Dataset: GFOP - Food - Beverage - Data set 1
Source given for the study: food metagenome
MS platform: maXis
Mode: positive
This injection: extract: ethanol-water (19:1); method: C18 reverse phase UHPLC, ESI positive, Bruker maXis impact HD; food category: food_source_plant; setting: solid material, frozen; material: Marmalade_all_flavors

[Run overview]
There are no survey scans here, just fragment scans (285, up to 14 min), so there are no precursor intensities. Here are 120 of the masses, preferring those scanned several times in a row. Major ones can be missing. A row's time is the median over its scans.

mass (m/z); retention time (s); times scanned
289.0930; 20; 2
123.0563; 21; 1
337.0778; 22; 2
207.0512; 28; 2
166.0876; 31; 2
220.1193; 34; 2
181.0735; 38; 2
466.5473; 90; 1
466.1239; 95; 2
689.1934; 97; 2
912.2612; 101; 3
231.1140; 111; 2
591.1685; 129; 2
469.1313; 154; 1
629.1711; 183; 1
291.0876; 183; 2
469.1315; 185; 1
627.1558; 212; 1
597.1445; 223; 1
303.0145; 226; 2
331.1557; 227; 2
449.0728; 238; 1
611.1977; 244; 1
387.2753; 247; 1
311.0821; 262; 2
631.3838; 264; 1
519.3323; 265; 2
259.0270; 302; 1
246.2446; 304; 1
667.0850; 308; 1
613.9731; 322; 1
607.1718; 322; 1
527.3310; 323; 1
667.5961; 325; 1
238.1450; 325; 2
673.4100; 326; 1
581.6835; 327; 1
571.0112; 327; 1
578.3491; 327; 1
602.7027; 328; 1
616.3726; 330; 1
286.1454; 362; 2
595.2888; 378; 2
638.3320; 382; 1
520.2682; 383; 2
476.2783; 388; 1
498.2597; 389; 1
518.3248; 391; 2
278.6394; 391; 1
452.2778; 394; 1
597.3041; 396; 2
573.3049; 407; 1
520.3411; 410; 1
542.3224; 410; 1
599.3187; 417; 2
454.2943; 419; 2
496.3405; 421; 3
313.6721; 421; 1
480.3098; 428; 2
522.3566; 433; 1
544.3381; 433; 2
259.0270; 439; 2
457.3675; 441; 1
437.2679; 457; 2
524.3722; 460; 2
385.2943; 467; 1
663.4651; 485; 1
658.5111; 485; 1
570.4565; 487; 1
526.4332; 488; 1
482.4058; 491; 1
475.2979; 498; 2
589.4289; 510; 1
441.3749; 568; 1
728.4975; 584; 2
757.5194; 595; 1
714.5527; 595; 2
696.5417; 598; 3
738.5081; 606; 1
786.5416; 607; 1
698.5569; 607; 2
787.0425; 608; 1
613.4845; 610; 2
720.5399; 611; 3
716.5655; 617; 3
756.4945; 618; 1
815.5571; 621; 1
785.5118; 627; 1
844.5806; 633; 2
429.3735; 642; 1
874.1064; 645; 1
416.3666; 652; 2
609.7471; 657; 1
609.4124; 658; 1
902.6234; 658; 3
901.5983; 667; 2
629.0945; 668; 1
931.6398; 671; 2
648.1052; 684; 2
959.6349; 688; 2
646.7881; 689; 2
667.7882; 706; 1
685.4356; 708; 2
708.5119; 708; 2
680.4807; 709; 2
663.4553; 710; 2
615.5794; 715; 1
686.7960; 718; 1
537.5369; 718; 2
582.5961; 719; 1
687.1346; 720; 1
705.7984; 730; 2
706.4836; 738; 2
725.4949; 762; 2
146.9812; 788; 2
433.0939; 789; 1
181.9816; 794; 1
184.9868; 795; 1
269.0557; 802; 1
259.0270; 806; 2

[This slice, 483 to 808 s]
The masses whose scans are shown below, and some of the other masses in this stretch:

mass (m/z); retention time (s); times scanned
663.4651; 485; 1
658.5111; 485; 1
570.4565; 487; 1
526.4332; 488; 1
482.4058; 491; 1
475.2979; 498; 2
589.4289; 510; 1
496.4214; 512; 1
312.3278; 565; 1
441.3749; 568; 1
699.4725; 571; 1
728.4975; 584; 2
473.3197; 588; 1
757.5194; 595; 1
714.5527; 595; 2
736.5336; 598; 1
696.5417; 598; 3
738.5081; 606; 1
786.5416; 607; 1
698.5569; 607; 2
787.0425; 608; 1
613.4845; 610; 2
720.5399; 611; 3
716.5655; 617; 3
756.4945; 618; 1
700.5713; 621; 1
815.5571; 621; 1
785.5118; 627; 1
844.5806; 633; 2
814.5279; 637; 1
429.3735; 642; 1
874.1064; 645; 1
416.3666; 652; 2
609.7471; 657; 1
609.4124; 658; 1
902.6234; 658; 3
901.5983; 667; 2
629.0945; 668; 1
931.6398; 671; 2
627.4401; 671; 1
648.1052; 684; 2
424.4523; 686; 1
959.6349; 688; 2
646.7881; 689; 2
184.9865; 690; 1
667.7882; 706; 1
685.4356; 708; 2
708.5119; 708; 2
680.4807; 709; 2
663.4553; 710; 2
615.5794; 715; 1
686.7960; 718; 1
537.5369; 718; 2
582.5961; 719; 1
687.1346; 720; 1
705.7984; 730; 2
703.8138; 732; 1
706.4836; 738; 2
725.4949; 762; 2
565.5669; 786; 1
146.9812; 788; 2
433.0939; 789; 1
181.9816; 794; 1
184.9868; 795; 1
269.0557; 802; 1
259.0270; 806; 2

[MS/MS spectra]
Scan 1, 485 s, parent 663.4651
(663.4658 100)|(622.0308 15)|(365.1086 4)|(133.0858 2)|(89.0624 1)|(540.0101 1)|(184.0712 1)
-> Ion formula probably C33H68NaO11+. This ion alone may not settle the call.

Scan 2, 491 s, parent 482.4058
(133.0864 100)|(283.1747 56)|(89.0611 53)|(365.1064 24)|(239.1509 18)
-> Likely formula C25H52O7 ([M+NH4]+, ion C25H56NO7+). Likely class: Organooxygen compounds. This scan alone may not settle the call.
Peak formulas, by exact mass:
  239.1509 C10H23O6+
Chance of each structure for C25H52O7 [M+NH4]+:
  CCCCCCCCCCCCCOCCOCCOCCOCCOCCOCCO 0.22
  CCCCCCCCCCCC(C)OCCOCCOCCOCCOCCOCCO (in silico) 0.06
  not listed 0.72

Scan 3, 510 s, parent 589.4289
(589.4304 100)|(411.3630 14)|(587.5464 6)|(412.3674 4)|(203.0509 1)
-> [M+Na]+ of C30H62O9; a weak lead is CCCCCCCCCCCCCCOCCOCCOCCOCCOCCOCCOCCOCCO or something close to it. This ion alone may not settle the call.

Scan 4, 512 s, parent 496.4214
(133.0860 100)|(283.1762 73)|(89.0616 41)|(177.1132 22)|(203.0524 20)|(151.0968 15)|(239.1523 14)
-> Likely formula C26H54O7 ([M+NH4]+, ion C26H58NO7+).
Peak formulas, by exact mass:
  283.1762 C12H27O7+
  239.1523 C10H23O6+
  151.0968 C6H15O4+

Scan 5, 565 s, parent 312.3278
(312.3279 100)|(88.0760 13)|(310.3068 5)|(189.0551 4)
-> Likely formula C20H41NO ([M+H]+, ion C20H42NO+).
Peak formulas, by exact mass:
  312.3279 C20H42NO+ (precursor)
  88.0760 C4H10NO+
Chance of each structure for C20H41NO [M+H]+:
  4-hexadecylmorpholine, CCCCCCCCCCCCCCCCN1CCOCC1 0.12
  not listed 0.88

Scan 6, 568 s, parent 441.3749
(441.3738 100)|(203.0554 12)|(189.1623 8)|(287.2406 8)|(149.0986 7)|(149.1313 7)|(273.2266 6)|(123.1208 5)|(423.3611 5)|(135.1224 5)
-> Ion formula probably C30H49O2+.

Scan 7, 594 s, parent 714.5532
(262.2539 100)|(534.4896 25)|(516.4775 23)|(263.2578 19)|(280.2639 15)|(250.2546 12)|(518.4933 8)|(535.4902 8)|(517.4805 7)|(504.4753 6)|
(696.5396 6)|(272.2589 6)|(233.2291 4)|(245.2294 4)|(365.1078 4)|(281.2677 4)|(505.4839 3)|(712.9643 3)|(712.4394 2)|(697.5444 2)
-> A weak lead: HexCer 34:2;O3, C40H75NO9, [M+H]+.
Peak formulas, by exact mass:
  534.4896 C34H64NO3+
  518.4933 C34H64NO2+
  280.2639 C18H34NO+
  272.2589 C16H34NO2+
  262.2539 C18H32N+
  250.2546 C17H32N+
  245.2294 C18H29+
  233.2291 C17H29+

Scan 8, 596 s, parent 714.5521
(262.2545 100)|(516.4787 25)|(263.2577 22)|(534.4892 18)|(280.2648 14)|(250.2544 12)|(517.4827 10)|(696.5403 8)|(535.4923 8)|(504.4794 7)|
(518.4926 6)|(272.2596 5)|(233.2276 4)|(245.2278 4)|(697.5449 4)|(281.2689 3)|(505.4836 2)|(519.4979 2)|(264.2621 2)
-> A weak lead: HexCer 34:2;O3, C40H75NO9, [M+H]+.
Peak formulas, by exact mass:
  534.4892 C34H64NO3+
  504.4794 C33H62NO2+
  280.2648 C18H34NO+
  272.2596 C16H34NO2+
  262.2545 C18H32N+
  250.2544 C17H32N+
  245.2278 C18H29+
  233.2276 C17H29+

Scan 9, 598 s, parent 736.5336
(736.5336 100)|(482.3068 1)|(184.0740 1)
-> Elutes with scan 7, and together they fit one molecule, C40H75NO9, as [M+H]+ there and [M+Na]+ here. From this scan alone: Ion formula probably C42H75NO7P+. This scan alone may not settle the call.
Peak formulas, by exact mass:
  736.5336 C42H75NO7P+ (precursor)
  482.3068 C26H45NO5P+
  184.0740 C5H15NO4P+

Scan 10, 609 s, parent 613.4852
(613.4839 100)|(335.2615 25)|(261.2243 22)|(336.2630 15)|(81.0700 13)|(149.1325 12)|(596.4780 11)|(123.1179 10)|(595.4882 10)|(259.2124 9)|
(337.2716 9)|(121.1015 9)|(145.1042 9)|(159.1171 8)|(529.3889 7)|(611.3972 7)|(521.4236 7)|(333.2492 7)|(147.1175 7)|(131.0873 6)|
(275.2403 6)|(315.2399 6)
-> Likely formula C39H64O5 ([M+H]+, ion C39H65O5+).
Peak formulas, by exact mass:
  613.4839 C39H65O5+ (precursor)
  529.3889 C33H53O5+ (C6H12 lost)
  521.4236 C32H57O5+ (C7H8 lost)
  335.2615 C21H35O3+
  275.2403 C19H31O+
  261.2243 C18H29O+
  159.1171 C12H15+
  149.1325 C11H17+
  147.1175 C11H15+
  131.0873 C10H11+
  123.1179 C9H15+
  121.1015 C9H13+
  81.0700 C6H9+

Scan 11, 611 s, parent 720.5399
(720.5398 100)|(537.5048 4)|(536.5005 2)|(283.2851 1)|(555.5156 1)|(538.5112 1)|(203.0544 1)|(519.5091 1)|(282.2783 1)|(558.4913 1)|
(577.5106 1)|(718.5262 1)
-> Probably HexCer 34:2;O2, C40H75NO8, as [M+Na]+. This scan alone may not settle the call.
Peak formulas, by exact mass:
  720.5398 C40H75NNaO8+ (precursor)
  203.0544 C6H12NaO6+

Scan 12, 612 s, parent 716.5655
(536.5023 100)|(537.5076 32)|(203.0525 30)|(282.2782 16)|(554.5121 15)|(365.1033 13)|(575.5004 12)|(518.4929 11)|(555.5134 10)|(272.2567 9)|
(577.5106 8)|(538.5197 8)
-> Probably HexCer 34:1;O3, C40H77NO9, as [M+H]+.
Peak formulas, by exact mass:
  555.5134 C38H67O2+
  554.5121 C38H66O2+•
  538.5197 C34H68NO3+
  536.5023 C38H64O+•
  518.4929 C34H64NO2+

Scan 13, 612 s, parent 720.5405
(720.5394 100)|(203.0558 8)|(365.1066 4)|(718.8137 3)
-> Probably HexCer 34:2;O2, C40H75NO8, as [M+Na]+.
Peak formulas, by exact mass:
  720.5394 C40H75NNaO8+ (precursor)
  203.0558 C8H11O6+

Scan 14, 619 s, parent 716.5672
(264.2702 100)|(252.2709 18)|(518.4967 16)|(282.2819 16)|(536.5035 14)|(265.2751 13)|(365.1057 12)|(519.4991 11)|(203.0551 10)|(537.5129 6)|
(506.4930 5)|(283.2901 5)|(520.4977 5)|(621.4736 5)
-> Probably HexCer 34:1;O3, C40H77NO9, as [M+H]+.
Peak formulas, by exact mass:
  621.4736 C37H65O7+
  536.5035 C34H66NO3+
  519.4991 C38H63+
  518.4967 C34H64NO2+
  506.4930 C33H64NO2+
  282.2819 C18H36NO+
  264.2702 C18H34N+
  252.2709 C17H34N+
  203.0551 C8H11O6+

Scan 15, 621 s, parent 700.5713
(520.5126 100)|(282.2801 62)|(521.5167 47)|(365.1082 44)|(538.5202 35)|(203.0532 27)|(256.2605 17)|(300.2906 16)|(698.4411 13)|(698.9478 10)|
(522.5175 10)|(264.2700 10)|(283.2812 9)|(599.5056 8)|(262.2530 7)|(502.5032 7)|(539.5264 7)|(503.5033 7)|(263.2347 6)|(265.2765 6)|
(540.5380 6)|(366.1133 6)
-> A weak lead: HexCer 34:1;O2, C40H77NO8, [M+H]+.
Peak formulas, by exact mass:
  599.5056 C39H67O4+
  540.5380 C34H70NO3+
  538.5202 C34H68NO3+
  520.5126 C34H66NO2+
  502.5032 C34H64NO+
  300.2906 C18H38NO2+
  282.2801 C18H36NO+
  264.2700 C18H34N+
  262.2530 C18H32N+

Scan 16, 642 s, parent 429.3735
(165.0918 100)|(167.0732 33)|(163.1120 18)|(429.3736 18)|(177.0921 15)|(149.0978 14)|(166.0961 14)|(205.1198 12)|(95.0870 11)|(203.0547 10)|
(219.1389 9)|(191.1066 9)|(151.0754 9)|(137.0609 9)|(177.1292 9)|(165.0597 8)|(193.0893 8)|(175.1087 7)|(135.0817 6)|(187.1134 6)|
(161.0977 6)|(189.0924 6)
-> Ion formula probably C29H49O2+.
Peak formulas, by exact mass:
  429.3736 C29H49O2+ (precursor)
  219.1389 C14H19O2+
  191.1066 C12H15O2+
  189.0924 C12H13O2+
  187.1134 C13H15O+
  177.1292 C12H17O+
  177.0921 C11H13O2+
  165.0918 C10H13O2+
  163.1120 C11H15O+
  161.0977 C11H13O+
  151.0754 C9H11O2+
  149.0978 C10H13O+
  137.0609 C8H9O2+
  135.0817 C9H11O+
  95.0870 C7H11+

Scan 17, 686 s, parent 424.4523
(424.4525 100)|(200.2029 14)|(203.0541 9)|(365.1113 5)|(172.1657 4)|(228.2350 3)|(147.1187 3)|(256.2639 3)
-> Composition C28H58NO+; not identified further. This scan alone may not settle the call.

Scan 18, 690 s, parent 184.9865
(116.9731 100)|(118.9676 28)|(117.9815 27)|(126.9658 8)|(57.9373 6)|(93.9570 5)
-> Likely inorganic or metal-containing ion.

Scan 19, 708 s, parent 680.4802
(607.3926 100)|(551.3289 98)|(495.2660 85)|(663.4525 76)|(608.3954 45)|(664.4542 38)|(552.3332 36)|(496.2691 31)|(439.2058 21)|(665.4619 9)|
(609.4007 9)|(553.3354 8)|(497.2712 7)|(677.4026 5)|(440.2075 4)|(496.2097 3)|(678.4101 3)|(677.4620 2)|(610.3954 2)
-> Ion formula probably C42H67NO4P+. Likely class: Organic phosphoric acids and derivatives.
Peak formulas, by exact mass:
  607.3926 C38H56O4P+ (C4H11N lost)
  551.3289 C34H48O4P+
  495.2660 C30H40O4P+
  439.2058 C26H32O4P+

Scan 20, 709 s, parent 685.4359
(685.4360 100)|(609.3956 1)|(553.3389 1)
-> Composition C42H63NaO4P+; not identified further. This ion alone may not settle the call.

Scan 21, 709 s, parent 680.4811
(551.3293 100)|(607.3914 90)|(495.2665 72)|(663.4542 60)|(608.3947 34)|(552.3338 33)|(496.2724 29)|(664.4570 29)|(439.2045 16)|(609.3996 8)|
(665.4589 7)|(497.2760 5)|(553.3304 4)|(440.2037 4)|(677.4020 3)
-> Ion formula probably C42H67NO4P+. Likely class: Organic phosphoric acids and derivatives.
Peak formulas, by exact mass:
  663.4542 C42H64O4P+ (NH3 lost)
  607.3914 C38H56O4P+ (C4H11N lost)
  551.3293 C34H48O4P+
  495.2665 C30H40O4P+
  439.2045 C26H32O4P+

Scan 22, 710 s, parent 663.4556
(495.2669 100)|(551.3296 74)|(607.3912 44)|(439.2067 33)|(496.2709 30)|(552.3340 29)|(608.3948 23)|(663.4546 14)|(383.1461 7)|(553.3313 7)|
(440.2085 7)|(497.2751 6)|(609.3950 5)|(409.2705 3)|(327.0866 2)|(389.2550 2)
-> C42H63O4P, seen as [M+H]+. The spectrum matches Tris(2,4-di-tert-butylphenyl)phosphate, CC(C)(C)c1ccc(OP(=O)(Oc2ccc(C(C)(C)C)cc2C(C)(C)C)Oc2ccc(C(C)(C)C)cc2C(C)(C)C)c(C(C)(C)C)c1 (MSI level 2).
Peak formulas, by exact mass:
  663.4546 C42H64O4P+ (precursor)
  607.3912 C38H56O4P+ (C4H8 lost)
  551.3296 C34H48O4P+
  495.2669 C30H40O4P+
  439.2067 C26H32O4P+
  383.1461 C22H24O4P+

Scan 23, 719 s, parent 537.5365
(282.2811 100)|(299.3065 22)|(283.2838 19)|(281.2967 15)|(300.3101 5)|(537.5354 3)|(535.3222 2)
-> [M+H]+ of C34H68N2O2; a weak lead is N-[2-(hexadecanoylamino)ethyl]hexadecanamide, CCCCCCCCCCCCCCCC(=O)NCCNC(=O)CCCCCCCCCCCCCCC or something close to it.
Peak formulas, by exact mass:
  537.5354 C34H69N2O2+ (precursor)
  299.3065 C18H39N2O+
  282.2811 C18H36NO+
  281.2967 C18H37N2+

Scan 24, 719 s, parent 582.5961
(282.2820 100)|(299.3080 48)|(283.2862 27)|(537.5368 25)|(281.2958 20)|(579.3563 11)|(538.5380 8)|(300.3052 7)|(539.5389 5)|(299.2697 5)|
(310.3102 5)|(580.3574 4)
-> [M+NH4]+ of C36H72N2O2; probably N-[2-(hexadecanoylamino)ethyl]octadecanamide, CCCCCCCCCCCCCCCCCC(=O)NCCNC(=O)CCCCCCCCCCCCCCC or a near isomer.
Peak formulas, by exact mass:
  537.5368 C34H69N2O2+ (C2H7N lost)
  310.3102 C20H40NO+
  299.3080 C18H39N2O+
  299.2697 C17H35N2O2+
  282.2820 C18H36NO+
  281.2958 C18H37N2+

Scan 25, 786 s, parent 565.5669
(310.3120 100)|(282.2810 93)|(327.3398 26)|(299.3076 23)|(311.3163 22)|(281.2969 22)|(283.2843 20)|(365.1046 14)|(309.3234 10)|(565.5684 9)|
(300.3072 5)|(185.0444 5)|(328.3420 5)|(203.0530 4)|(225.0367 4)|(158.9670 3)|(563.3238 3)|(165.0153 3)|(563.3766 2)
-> [M+H]+ of C36H72N2O2; a weak lead is N-[2-(hexadecanoylamino)ethyl]octadecanamide, CCCCCCCCCCCCCCCCCC(=O)NCCNC(=O)CCCCCCCCCCCCCCC or something close to it. Likely class: Fatty Acyls.
Peak formulas, by exact mass:
  565.5684 C36H73N2O2+ (precursor)
  327.3398 C20H43N2O+
  310.3120 C20H40NO+
  299.3076 C18H39N2O+
  282.2810 C18H36NO+
  281.2969 C18H37N2+

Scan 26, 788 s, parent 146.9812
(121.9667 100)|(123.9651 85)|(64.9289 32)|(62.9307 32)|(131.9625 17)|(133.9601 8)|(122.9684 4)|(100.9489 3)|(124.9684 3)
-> Likely inorganic or metal-containing ion.

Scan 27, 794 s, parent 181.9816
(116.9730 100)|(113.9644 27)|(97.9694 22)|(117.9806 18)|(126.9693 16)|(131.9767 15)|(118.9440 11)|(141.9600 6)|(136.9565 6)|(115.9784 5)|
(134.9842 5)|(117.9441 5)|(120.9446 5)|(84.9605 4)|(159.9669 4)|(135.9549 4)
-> Likely inorganic or metal-containing ion.

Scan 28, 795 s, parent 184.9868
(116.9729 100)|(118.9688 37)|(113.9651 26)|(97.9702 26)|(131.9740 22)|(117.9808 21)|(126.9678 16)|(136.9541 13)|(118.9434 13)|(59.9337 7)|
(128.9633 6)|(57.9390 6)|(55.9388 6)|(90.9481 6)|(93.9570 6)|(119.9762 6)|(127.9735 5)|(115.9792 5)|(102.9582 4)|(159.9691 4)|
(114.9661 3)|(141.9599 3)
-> Likely inorganic or metal-containing ion.

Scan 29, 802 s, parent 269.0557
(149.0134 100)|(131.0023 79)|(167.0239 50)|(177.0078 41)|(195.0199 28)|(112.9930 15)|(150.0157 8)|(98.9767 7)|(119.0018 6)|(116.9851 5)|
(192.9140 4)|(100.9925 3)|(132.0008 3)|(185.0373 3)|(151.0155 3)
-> Likely metal adduct ion.

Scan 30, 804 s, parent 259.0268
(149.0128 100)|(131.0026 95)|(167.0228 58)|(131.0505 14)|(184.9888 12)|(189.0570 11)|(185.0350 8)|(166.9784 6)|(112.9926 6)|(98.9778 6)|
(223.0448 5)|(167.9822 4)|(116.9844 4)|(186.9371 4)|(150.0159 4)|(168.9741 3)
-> Likely metal adduct ion.

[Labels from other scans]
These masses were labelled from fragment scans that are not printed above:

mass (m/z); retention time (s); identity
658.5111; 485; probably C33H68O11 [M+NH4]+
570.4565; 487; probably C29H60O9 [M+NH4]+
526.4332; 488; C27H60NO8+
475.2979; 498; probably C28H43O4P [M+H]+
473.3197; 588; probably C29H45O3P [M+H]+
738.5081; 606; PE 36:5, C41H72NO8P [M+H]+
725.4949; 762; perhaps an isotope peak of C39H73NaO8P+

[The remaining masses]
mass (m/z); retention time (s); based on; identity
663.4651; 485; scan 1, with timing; probably [M+Na]+ of the molecule that gives 658.5111 (C33H68O11)
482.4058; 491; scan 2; probably C25H52O7 [M+NH4]+
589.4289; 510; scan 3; tentatively CCCCCCCCCCCCCCOCCOCCOCCOCCOCCOCCOCCOCCO or an isomer, C30H62O9 [M+Na]+, usually a lab contaminant
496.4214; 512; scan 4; probably C26H54O7 [M+NH4]+
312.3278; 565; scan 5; probably C20H41NO [M+H]+
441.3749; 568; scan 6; tentatively C30H49O2+
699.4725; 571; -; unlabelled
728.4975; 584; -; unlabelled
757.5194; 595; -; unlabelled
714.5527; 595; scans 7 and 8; tentatively HexCer 34:2;O3, C40H75NO9 [M+H]+
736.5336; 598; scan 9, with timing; tentatively C42H75NO7P+, though it may just be [M+Na]+ of the molecule that gives 714.5527 (tentatively HexCer 34:2;O3)
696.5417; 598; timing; probably [M+H-H2O]+ of the molecule that gives 714.5527 (tentatively HexCer 34:2;O3)
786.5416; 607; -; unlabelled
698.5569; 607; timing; probably [M+H]+ of the molecule that gives 720.5399 (likely HexCer 34:2;O2)
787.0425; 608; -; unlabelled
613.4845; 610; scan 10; probably C39H64O5 [M+H]+
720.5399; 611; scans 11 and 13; likely HexCer 34:2;O2, C40H75NO8 [M+Na]+
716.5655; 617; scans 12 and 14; likely HexCer 34:1;O3, C40H77NO9 [M+H]+
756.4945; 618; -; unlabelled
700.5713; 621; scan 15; tentatively HexCer 34:1;O2, C40H77NO8 [M+H]+
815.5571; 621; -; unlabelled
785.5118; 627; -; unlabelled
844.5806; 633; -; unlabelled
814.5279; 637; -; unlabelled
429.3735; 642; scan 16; tentatively C29H49O2+
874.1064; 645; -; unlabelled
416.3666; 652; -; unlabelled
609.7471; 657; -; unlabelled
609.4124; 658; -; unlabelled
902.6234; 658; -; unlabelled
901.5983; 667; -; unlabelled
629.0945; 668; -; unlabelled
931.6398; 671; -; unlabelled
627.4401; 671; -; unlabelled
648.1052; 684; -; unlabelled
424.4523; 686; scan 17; probably C28H58NO+
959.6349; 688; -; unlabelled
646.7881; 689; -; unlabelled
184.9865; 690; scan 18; probably an inorganic or metal-containing ion
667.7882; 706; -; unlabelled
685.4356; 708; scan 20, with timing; probably [M+Na]+ of the molecule that gives 663.4553 (putatively Tris(2,4-di-tert-butylphenyl)phosphate), usually a lab contaminant
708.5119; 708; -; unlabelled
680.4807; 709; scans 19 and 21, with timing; probably [M+NH4]+ of the molecule that gives 663.4553 (putatively Tris(2,4-di-tert-butylphenyl)phosphate), usually a lab contaminant
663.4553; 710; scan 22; putatively Tris(2,4-di-tert-butylphenyl)phosphate, C42H63O4P [M+H]+, usually a lab contaminant
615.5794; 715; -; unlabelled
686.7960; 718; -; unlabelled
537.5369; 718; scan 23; tentatively N-[2-(hexadecanoylamino)ethyl]hexadecanamide or an isomer, C34H68N2O2 [M+H]+, usually a lab contaminant
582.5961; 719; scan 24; likely N-[2-(hexadecanoylamino)ethyl]octadecanamide or an isomer, C36H72N2O2 [M+NH4]+, usually a lab contaminant
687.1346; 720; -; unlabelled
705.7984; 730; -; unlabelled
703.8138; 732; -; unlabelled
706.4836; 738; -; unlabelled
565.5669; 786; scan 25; tentatively N-[2-(hexadecanoylamino)ethyl]octadecanamide or an isomer, C36H72N2O2 [M+H]+, usually a lab contaminant
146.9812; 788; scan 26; probably an inorganic or metal-containing ion
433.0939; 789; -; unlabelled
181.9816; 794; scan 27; probably an inorganic or metal-containing ion
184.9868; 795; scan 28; probably an inorganic or metal-containing ion
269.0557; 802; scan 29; probably a metal adduct ion
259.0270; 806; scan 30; probably a metal adduct ion

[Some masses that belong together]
- At 485 s, 2 masses probably come from one molecule, C33H68O11: 658.5111 [M+NH4]+ and 663.4651 [M+Na]+.
- At 595 s, 2 masses probably come from one molecule, tentatively HexCer 34:2;O3 (C40H75NO9): 714.5527 [M+H]+ and 696.5417 [M+H-H2O]+.
- At 611 s, 2 masses probably come from one molecule, likely HexCer 34:2;O2 (C40H75NO8): 720.5399 [M+Na]+ and 698.5569 [M+H]+.
- At 710 s, 3 masses probably come from one molecule, putatively Tris(2,4-di-tert-butylphenyl)phosphate (C42H63O4P), usually a lab contaminant: 663.4553 [M+H]+, 685.4356 [M+Na]+ and 680.4807 [M+NH4]+.